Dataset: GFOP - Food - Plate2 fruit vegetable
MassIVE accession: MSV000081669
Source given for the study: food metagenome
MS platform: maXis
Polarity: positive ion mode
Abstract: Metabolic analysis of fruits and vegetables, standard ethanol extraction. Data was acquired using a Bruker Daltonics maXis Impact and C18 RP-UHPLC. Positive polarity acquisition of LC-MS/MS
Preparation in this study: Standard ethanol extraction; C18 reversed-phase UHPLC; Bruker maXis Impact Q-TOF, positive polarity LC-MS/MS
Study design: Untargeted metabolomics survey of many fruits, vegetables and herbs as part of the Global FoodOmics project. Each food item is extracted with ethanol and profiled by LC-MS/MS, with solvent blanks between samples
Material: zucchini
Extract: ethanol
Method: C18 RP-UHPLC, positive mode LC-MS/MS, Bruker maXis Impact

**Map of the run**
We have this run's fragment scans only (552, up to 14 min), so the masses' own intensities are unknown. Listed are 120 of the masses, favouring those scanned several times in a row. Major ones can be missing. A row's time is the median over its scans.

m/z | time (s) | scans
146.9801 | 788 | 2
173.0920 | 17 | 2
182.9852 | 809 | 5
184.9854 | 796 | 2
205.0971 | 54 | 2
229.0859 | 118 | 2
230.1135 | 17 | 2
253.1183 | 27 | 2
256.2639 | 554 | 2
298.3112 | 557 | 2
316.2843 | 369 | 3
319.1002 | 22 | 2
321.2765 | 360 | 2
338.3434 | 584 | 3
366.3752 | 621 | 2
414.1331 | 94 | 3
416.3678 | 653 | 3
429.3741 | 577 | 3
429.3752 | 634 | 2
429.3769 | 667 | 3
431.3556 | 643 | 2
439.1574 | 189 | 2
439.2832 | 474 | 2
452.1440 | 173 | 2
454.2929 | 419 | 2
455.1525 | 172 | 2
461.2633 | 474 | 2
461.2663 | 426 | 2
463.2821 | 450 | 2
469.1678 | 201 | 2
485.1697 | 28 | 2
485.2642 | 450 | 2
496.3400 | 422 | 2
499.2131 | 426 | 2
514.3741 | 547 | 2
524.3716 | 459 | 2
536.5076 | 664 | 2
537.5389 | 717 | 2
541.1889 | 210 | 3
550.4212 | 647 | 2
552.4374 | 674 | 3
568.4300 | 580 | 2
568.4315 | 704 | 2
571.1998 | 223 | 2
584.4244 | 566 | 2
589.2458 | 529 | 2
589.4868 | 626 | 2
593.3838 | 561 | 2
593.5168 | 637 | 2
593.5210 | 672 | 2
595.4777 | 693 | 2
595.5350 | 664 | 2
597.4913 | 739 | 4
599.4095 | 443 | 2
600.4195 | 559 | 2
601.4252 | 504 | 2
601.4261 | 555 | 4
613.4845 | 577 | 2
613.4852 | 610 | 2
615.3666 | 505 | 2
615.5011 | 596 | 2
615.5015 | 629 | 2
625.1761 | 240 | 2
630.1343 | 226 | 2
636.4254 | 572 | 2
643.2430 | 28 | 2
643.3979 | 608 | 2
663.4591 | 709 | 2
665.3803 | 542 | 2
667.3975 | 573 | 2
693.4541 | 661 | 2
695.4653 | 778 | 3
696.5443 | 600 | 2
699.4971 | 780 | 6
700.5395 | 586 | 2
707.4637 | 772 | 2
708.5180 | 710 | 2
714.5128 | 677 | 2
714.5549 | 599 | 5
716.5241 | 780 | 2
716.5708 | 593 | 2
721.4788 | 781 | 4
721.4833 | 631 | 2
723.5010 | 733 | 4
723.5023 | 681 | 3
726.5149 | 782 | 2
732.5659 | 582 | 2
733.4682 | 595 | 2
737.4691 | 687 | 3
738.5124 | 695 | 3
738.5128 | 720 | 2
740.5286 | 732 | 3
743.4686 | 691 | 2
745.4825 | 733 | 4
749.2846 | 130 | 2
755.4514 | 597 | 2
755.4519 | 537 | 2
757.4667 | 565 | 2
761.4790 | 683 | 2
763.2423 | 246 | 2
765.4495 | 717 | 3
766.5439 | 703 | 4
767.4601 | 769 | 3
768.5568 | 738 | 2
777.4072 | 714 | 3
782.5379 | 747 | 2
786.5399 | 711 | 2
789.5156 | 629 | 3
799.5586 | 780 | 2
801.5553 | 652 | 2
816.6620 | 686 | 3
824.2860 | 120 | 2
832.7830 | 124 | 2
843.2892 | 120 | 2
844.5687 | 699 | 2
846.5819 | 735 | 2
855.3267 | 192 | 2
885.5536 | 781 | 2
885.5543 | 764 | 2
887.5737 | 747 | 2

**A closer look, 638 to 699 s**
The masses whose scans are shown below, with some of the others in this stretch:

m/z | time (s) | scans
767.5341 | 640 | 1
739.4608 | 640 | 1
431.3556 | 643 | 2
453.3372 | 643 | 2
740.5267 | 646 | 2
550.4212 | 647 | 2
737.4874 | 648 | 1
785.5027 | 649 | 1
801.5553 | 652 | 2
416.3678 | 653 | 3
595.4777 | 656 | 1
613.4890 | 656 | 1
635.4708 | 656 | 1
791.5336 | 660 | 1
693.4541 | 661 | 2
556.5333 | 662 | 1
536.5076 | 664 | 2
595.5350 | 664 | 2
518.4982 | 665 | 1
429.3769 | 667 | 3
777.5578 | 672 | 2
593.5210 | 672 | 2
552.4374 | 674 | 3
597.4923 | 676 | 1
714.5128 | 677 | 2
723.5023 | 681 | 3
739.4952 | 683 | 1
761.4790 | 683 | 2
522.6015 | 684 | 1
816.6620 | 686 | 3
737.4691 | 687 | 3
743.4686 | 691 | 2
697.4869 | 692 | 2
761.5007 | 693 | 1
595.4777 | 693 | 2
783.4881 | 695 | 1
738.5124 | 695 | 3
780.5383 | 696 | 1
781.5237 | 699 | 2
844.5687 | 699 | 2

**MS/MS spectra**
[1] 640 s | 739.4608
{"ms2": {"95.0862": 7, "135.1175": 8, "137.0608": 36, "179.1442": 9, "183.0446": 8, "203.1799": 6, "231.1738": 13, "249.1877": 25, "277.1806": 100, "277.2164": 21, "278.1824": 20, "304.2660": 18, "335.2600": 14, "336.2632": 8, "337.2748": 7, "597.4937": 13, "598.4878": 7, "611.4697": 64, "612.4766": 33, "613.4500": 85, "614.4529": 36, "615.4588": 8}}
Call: Low-mass fragments fit 137.0608 C8H9O2+, 135.1175 C10H15+, 95.0862 C7H11+. No confident formula. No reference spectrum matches.

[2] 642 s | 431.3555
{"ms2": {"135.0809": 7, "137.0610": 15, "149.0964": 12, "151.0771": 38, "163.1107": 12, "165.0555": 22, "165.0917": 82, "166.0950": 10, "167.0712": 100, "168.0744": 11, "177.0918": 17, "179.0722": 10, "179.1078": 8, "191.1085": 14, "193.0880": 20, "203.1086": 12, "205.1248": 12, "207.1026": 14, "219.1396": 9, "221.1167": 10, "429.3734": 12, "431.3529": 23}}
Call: Low-mass fragments fit 167.0712 C9H11O3+, 149.0964 C10H13O+, 135.0809 C9H11O+. No confident formula. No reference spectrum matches.

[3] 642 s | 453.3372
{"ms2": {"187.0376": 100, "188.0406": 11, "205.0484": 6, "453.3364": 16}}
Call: Tentative composition C28H46NaO3+. (p = 0.58).
Peak assignments: 187.0376 C9H8NaO3+; 453.3364 C28H46NaO3+ (precursor)
Ranked candidates for C28H46O3 [M+Na]+: Cc1c(O)cc2c(c1C=O)OC(C)(CCCC(C)CCCC(C)CCCC(C)C)CC2 (11%); Cc1cc(O)c(C=O)c2c1OC(C)(CCCC(C)CCCC(C)CCCC(C)C)CC2 (10%); CC(=O)c1c(O)ccc2c1OC(C)(CCCC(C)CCCC(C)CCCC(C)C)CC2 (6%); CC(=O)c1cc2c(cc1O)OC(C)(CCCC(C)CCCC(C)CCCC(C)C)CC2 (4%); something else (69%)

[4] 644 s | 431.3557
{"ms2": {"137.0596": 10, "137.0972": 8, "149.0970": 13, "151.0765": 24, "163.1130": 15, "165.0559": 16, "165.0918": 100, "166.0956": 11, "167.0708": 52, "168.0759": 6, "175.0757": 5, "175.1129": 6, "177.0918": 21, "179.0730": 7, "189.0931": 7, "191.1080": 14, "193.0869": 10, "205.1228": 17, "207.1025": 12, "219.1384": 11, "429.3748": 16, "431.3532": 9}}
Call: Low-mass fragments fit 151.0765 C9H11O2+, 149.0970 C10H13O+, 137.0972 C9H13O+. Formula candidates: C25H51O3S+ 0.37. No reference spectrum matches.

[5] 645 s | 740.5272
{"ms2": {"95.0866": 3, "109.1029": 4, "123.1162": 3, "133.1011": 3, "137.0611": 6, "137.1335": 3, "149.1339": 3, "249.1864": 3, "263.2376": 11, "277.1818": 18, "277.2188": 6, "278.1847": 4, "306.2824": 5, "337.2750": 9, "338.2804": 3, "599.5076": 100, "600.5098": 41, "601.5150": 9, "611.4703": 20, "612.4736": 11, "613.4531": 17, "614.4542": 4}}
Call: Tentatively the lipid PE 36:4 (C41H74NO8P, [M+H]+). (p = 0.56).
Peak assignments: 263.2376 C18H31O+; 277.1818 C17H25O3+; 337.2750 C21H37O3+; 599.5076 C39H67O4+; 611.4703 C39H63O5+

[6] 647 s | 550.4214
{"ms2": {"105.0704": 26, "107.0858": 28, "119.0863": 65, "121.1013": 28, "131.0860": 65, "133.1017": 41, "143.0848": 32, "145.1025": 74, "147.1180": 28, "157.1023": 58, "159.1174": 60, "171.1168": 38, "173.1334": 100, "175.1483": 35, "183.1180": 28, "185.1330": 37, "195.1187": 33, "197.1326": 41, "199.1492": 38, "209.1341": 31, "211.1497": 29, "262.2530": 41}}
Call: Low-mass fragments fit 173.1334 C13H17+, 171.1168 C13H15+, 159.1174 C12H15+, 157.1023 C12H13+, 133.1017 C10H13+, 131.0860 C10H11+, 121.1013 C9H13+, 119.0863 C9H11+, 107.0858 C8H11+, 105.0704 C8H9+. No confident formula. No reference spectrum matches.

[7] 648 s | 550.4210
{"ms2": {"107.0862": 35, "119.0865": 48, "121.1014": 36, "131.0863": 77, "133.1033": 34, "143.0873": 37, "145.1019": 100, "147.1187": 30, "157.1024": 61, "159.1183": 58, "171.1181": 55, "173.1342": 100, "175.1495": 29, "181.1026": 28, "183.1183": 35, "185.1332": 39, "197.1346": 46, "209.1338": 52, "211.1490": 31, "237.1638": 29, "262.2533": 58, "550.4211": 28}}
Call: Low-mass fragments fit 171.1181 C13H15+, 145.1019 C11H13+, 131.0863 C10H11+, 121.1014 C9H13+, 119.0865 C9H11+, 107.0862 C8H11+. No confident formula. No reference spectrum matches.

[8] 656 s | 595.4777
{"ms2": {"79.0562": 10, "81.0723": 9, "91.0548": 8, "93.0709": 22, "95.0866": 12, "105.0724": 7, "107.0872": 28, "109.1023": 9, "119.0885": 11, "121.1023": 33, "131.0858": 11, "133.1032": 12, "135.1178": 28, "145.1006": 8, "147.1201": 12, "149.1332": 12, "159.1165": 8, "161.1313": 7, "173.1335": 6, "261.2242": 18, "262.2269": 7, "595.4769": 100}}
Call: Low-mass fragments fit 173.1335 C13H17+, 159.1165 C12H15+, 149.1332 C11H17+, 145.1006 C11H13+, 135.1178 C10H15+, 131.0858 C10H11+, 121.1023 C9H13+, 95.0866 C7H11+, 93.0709 C7H9+, 91.0548 C7H7+. Commonly read as 91.0548 (benzyl or tropylium), though other structures fit. No confident formula. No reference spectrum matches.

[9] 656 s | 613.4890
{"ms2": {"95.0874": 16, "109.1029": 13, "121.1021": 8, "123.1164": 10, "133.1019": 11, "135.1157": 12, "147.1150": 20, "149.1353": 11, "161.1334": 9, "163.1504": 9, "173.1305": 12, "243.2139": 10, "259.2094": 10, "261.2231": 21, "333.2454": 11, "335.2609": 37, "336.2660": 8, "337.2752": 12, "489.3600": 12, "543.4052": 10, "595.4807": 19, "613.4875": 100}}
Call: Losses from the precursor: H2O to 595.4807. Low-mass fragments fit 161.1334 C12H17+, 133.1019 C10H13+, 123.1164 C9H15+, 121.1021 C9H13+. No confident formula. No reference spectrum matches.

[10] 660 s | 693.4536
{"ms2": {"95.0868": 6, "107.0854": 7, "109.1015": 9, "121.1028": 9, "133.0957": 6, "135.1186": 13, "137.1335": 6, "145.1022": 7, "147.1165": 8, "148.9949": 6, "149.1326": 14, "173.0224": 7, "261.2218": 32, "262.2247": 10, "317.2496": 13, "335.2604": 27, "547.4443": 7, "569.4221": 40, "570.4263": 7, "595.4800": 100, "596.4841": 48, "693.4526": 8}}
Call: Composition C39H66O8P+; not identified further. (p = 0.97). Likely class: Glycerophospholipids.
Peak assignments: 107.0854 C8H11+; 109.1015 C8H13+; 137.1335 C10H17+; 145.1022 C11H13+; 147.1165 C11H15+; 149.1326 C11H17+; 261.2218 C18H29O+; 317.2496 C21H33O2+; 335.2604 C21H35O3+; 569.4221 C36H57O5+; 693.4526 C39H66O8P+ (precursor)

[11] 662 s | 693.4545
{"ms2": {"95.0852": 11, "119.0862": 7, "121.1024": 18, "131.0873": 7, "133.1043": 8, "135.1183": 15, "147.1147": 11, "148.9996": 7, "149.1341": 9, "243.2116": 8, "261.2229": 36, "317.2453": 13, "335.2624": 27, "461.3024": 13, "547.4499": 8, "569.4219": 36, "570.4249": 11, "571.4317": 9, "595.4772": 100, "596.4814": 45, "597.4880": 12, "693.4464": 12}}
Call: Composition C39H66O8P+; not identified further.

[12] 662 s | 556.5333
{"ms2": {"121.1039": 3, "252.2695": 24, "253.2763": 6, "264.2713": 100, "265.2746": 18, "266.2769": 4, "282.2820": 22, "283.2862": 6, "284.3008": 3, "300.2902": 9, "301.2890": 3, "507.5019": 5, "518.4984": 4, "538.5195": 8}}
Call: Tentative composition C34H70NO4+. A better scan would help confirm this. Much of the strong signal is not assigned to this ion.

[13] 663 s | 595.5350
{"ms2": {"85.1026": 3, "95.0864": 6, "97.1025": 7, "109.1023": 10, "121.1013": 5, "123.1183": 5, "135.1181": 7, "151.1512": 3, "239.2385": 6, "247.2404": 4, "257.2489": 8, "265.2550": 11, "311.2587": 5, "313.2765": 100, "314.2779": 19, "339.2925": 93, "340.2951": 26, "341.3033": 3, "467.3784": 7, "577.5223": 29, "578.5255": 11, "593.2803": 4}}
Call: Low-mass fragments fit 121.1013 C9H13+, 95.0864 C7H11+. No confident formula. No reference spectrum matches.

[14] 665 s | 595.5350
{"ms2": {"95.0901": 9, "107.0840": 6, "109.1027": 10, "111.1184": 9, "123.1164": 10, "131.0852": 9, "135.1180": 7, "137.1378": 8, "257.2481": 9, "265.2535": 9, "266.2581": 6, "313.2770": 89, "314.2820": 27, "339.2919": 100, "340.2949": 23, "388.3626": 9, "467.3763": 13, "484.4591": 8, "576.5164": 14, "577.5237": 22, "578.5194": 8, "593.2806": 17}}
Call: Losses from the precursor: H2O to 577.5237. Low-mass fragments fit 135.1180 C10H15+, 131.0852 C10H11+, 123.1164 C9H15+. No confident formula. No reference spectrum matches.

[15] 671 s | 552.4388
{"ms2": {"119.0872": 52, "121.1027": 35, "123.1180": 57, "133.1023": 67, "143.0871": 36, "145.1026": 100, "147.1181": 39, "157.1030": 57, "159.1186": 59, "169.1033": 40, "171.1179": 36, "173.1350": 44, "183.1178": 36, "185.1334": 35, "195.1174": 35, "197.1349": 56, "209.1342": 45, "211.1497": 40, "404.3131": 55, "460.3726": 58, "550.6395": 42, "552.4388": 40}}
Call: Low-mass fragments fit 171.1179 C13H15+, 133.1023 C10H13+, 123.1180 C9H15+. No confident formula. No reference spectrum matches.

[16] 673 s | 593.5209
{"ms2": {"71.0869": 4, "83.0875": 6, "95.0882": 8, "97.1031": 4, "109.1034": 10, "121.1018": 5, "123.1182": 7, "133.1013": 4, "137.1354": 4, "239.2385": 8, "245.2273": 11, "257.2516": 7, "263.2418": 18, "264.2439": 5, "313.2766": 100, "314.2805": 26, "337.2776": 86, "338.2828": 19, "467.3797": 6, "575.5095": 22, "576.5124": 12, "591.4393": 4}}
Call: Losses from the precursor: H2O to 575.5095. Low-mass fragments fit 121.1018 C9H13+. No confident formula. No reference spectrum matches.

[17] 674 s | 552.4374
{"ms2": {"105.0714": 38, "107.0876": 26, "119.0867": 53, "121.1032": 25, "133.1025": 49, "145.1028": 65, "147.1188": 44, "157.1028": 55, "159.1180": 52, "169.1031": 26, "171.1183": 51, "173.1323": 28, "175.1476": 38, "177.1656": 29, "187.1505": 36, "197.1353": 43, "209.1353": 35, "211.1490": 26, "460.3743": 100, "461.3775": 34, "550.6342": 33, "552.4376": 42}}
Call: Low-mass fragments fit 173.1323 C13H17+, 159.1180 C12H15+. No confident formula. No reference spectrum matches.

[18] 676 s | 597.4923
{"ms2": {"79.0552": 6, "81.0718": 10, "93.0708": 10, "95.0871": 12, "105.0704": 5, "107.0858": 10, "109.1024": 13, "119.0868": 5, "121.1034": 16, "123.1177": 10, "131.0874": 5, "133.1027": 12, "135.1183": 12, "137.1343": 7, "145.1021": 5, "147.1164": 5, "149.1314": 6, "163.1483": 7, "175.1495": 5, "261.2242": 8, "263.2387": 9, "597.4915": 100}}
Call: Low-mass fragments fit 163.1483 C12H19+, 147.1164 C11H15+, 145.1021 C11H13+, 123.1177 C9H15+, 107.0858 C8H11+, 105.0704 C8H9+, 93.0708 C7H9+, 79.0552 C6H7+. No confident formula. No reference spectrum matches.

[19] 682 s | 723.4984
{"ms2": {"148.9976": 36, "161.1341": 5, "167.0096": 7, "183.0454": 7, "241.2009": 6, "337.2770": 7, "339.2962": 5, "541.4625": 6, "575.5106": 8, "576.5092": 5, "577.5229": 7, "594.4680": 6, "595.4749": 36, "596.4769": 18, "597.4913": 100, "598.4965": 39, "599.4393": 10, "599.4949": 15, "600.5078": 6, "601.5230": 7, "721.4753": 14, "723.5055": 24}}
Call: Tentative composition C39H73NaO8P+. Another ion of the same compound would help confirm this.

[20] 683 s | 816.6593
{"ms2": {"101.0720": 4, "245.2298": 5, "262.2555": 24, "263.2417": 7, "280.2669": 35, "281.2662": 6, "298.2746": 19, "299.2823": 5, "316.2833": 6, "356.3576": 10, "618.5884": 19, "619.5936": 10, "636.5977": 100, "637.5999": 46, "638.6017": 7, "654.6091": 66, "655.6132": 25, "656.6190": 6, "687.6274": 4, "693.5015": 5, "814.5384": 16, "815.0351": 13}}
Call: Losses from the precursor: C6H10O5 to 654.6091, C6H12O6 to 636.5977. No confident formula. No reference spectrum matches.

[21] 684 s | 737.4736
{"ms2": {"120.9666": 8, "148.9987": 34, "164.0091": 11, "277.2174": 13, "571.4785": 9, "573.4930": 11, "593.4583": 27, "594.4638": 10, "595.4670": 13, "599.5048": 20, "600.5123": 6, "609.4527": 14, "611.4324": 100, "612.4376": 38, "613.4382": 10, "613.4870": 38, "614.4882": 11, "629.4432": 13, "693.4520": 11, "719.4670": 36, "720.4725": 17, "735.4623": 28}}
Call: Losses from the precursor: H2O to 719.4670. No confident formula. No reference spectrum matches.

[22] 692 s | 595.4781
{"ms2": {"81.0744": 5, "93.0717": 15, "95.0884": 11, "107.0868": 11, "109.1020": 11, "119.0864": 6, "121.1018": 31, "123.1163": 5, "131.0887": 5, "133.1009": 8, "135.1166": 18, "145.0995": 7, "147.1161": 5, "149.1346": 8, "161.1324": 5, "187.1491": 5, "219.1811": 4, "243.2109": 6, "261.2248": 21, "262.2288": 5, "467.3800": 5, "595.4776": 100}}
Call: Low-mass fragments fit 161.1324 C12H17+, 147.1161 C11H15+, 135.1166 C10H15+, 133.1009 C10H13+, 123.1163 C9H15+, 121.1018 C9H13+, 119.0864 C9H11+, 109.1020 C8H13+. No confident formula. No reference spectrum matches.

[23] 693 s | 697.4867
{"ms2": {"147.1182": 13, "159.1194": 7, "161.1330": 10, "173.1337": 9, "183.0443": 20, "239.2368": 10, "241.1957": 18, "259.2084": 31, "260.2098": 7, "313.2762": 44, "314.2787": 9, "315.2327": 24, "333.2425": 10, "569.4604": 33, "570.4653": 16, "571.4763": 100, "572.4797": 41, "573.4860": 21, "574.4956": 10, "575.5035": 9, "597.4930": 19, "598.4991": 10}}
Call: Low-mass fragments fit 173.1337 C13H17+, 161.1330 C12H17+. No confident formula. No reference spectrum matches.

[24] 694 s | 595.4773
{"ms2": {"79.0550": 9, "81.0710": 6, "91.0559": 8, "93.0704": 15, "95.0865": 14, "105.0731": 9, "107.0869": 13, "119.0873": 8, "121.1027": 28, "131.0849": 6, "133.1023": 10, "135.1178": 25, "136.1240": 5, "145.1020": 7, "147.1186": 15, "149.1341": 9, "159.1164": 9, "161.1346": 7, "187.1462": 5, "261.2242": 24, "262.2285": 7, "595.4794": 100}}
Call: Low-mass fragments fit 159.1164 C12H15+, 145.1020 C11H13+, 135.1178 C10H15+, 133.1023 C10H13+, 131.0849 C10H11+, 95.0865 C7H11+, 93.0704 C7H9+, 79.0550 C6H7+. No confident formula. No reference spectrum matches.

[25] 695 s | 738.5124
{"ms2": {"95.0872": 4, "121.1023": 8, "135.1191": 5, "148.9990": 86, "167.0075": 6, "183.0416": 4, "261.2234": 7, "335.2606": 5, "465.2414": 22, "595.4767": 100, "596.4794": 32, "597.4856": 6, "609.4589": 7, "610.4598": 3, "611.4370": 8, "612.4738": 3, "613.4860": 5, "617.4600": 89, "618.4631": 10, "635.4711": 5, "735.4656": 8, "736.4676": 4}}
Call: Ion C41H73NO8P+, likely [M+H]+ of C41H72NO8P; structure open. (p = 0.70).
Peak assignments: 121.1023 C9H13+; 465.2414 C25H38O6P+; 595.4767 C35H66NO4P+•; 613.4860 C39H65O5+; 617.4600 C37H64NO4P+•; 635.4711 C41H63O5+
Ranked candidates for C41H69O8P [M+NH4]+: CCC=CCC=CCC=CCCCCCCCC(=O)OCC(COP(=O)(O)OCC)OC(=O)CCCCCCCC=CCC=CCC=CCC (19%); something else (81%)

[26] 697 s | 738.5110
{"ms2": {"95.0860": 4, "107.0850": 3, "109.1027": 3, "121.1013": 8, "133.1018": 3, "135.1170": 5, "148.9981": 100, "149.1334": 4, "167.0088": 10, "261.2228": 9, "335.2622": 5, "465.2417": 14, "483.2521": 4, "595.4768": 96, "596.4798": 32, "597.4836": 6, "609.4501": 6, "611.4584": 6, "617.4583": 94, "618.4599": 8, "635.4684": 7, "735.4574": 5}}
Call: Tentative composition C41H73NO8P+. (p = 0.84).
Peak assignments: 95.0860 C7H11+; 121.1013 C9H13+; 135.1170 C10H15+; 149.1334 C11H17+; 261.2228 C18H29O+; 465.2417 C25H38O6P+; 483.2521 C25H40O7P+; 595.4768 C35H66NO4P+•; 611.4584 C39H64O3P+

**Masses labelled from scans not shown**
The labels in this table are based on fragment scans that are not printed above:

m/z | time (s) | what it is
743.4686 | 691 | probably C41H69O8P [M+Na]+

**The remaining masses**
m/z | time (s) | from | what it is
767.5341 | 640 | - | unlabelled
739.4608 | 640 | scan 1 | unlabelled
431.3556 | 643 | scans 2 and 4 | unlabelled
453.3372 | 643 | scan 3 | tentatively C28H46NaO3+
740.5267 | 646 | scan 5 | tentatively PE 36:4, C41H74NO8P [M+H]+
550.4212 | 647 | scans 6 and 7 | unlabelled
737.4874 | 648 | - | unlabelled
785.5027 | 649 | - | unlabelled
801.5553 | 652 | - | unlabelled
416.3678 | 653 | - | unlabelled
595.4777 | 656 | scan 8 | unlabelled
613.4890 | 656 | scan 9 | unlabelled
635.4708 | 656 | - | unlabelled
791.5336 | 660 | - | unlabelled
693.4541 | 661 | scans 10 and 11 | C39H66O8P+
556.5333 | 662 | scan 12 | tentatively C34H70NO4+ (the spectrum may be mixed)
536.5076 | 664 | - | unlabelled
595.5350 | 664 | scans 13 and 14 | unlabelled
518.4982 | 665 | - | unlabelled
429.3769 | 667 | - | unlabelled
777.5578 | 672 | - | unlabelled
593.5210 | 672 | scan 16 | unlabelled
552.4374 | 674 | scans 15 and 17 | unlabelled
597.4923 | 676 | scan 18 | unlabelled
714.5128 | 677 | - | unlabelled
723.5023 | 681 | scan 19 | tentatively C39H73NaO8P+
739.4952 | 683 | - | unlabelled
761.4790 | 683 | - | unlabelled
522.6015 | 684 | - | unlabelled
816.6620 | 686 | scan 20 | unlabelled
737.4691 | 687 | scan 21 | unlabelled
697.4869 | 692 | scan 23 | unlabelled
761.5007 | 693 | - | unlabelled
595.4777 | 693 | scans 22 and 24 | unlabelled
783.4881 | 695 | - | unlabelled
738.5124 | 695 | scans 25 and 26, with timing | probably [M+NH4]+ of the molecule that gives 743.4686 (C41H69O8P)
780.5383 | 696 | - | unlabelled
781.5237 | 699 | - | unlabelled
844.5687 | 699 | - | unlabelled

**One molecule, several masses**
- At 691 s, 2 masses probably come from one molecule, C41H69O8P: 743.4686 [M+Na]+ and 738.5124 [M+NH4]+.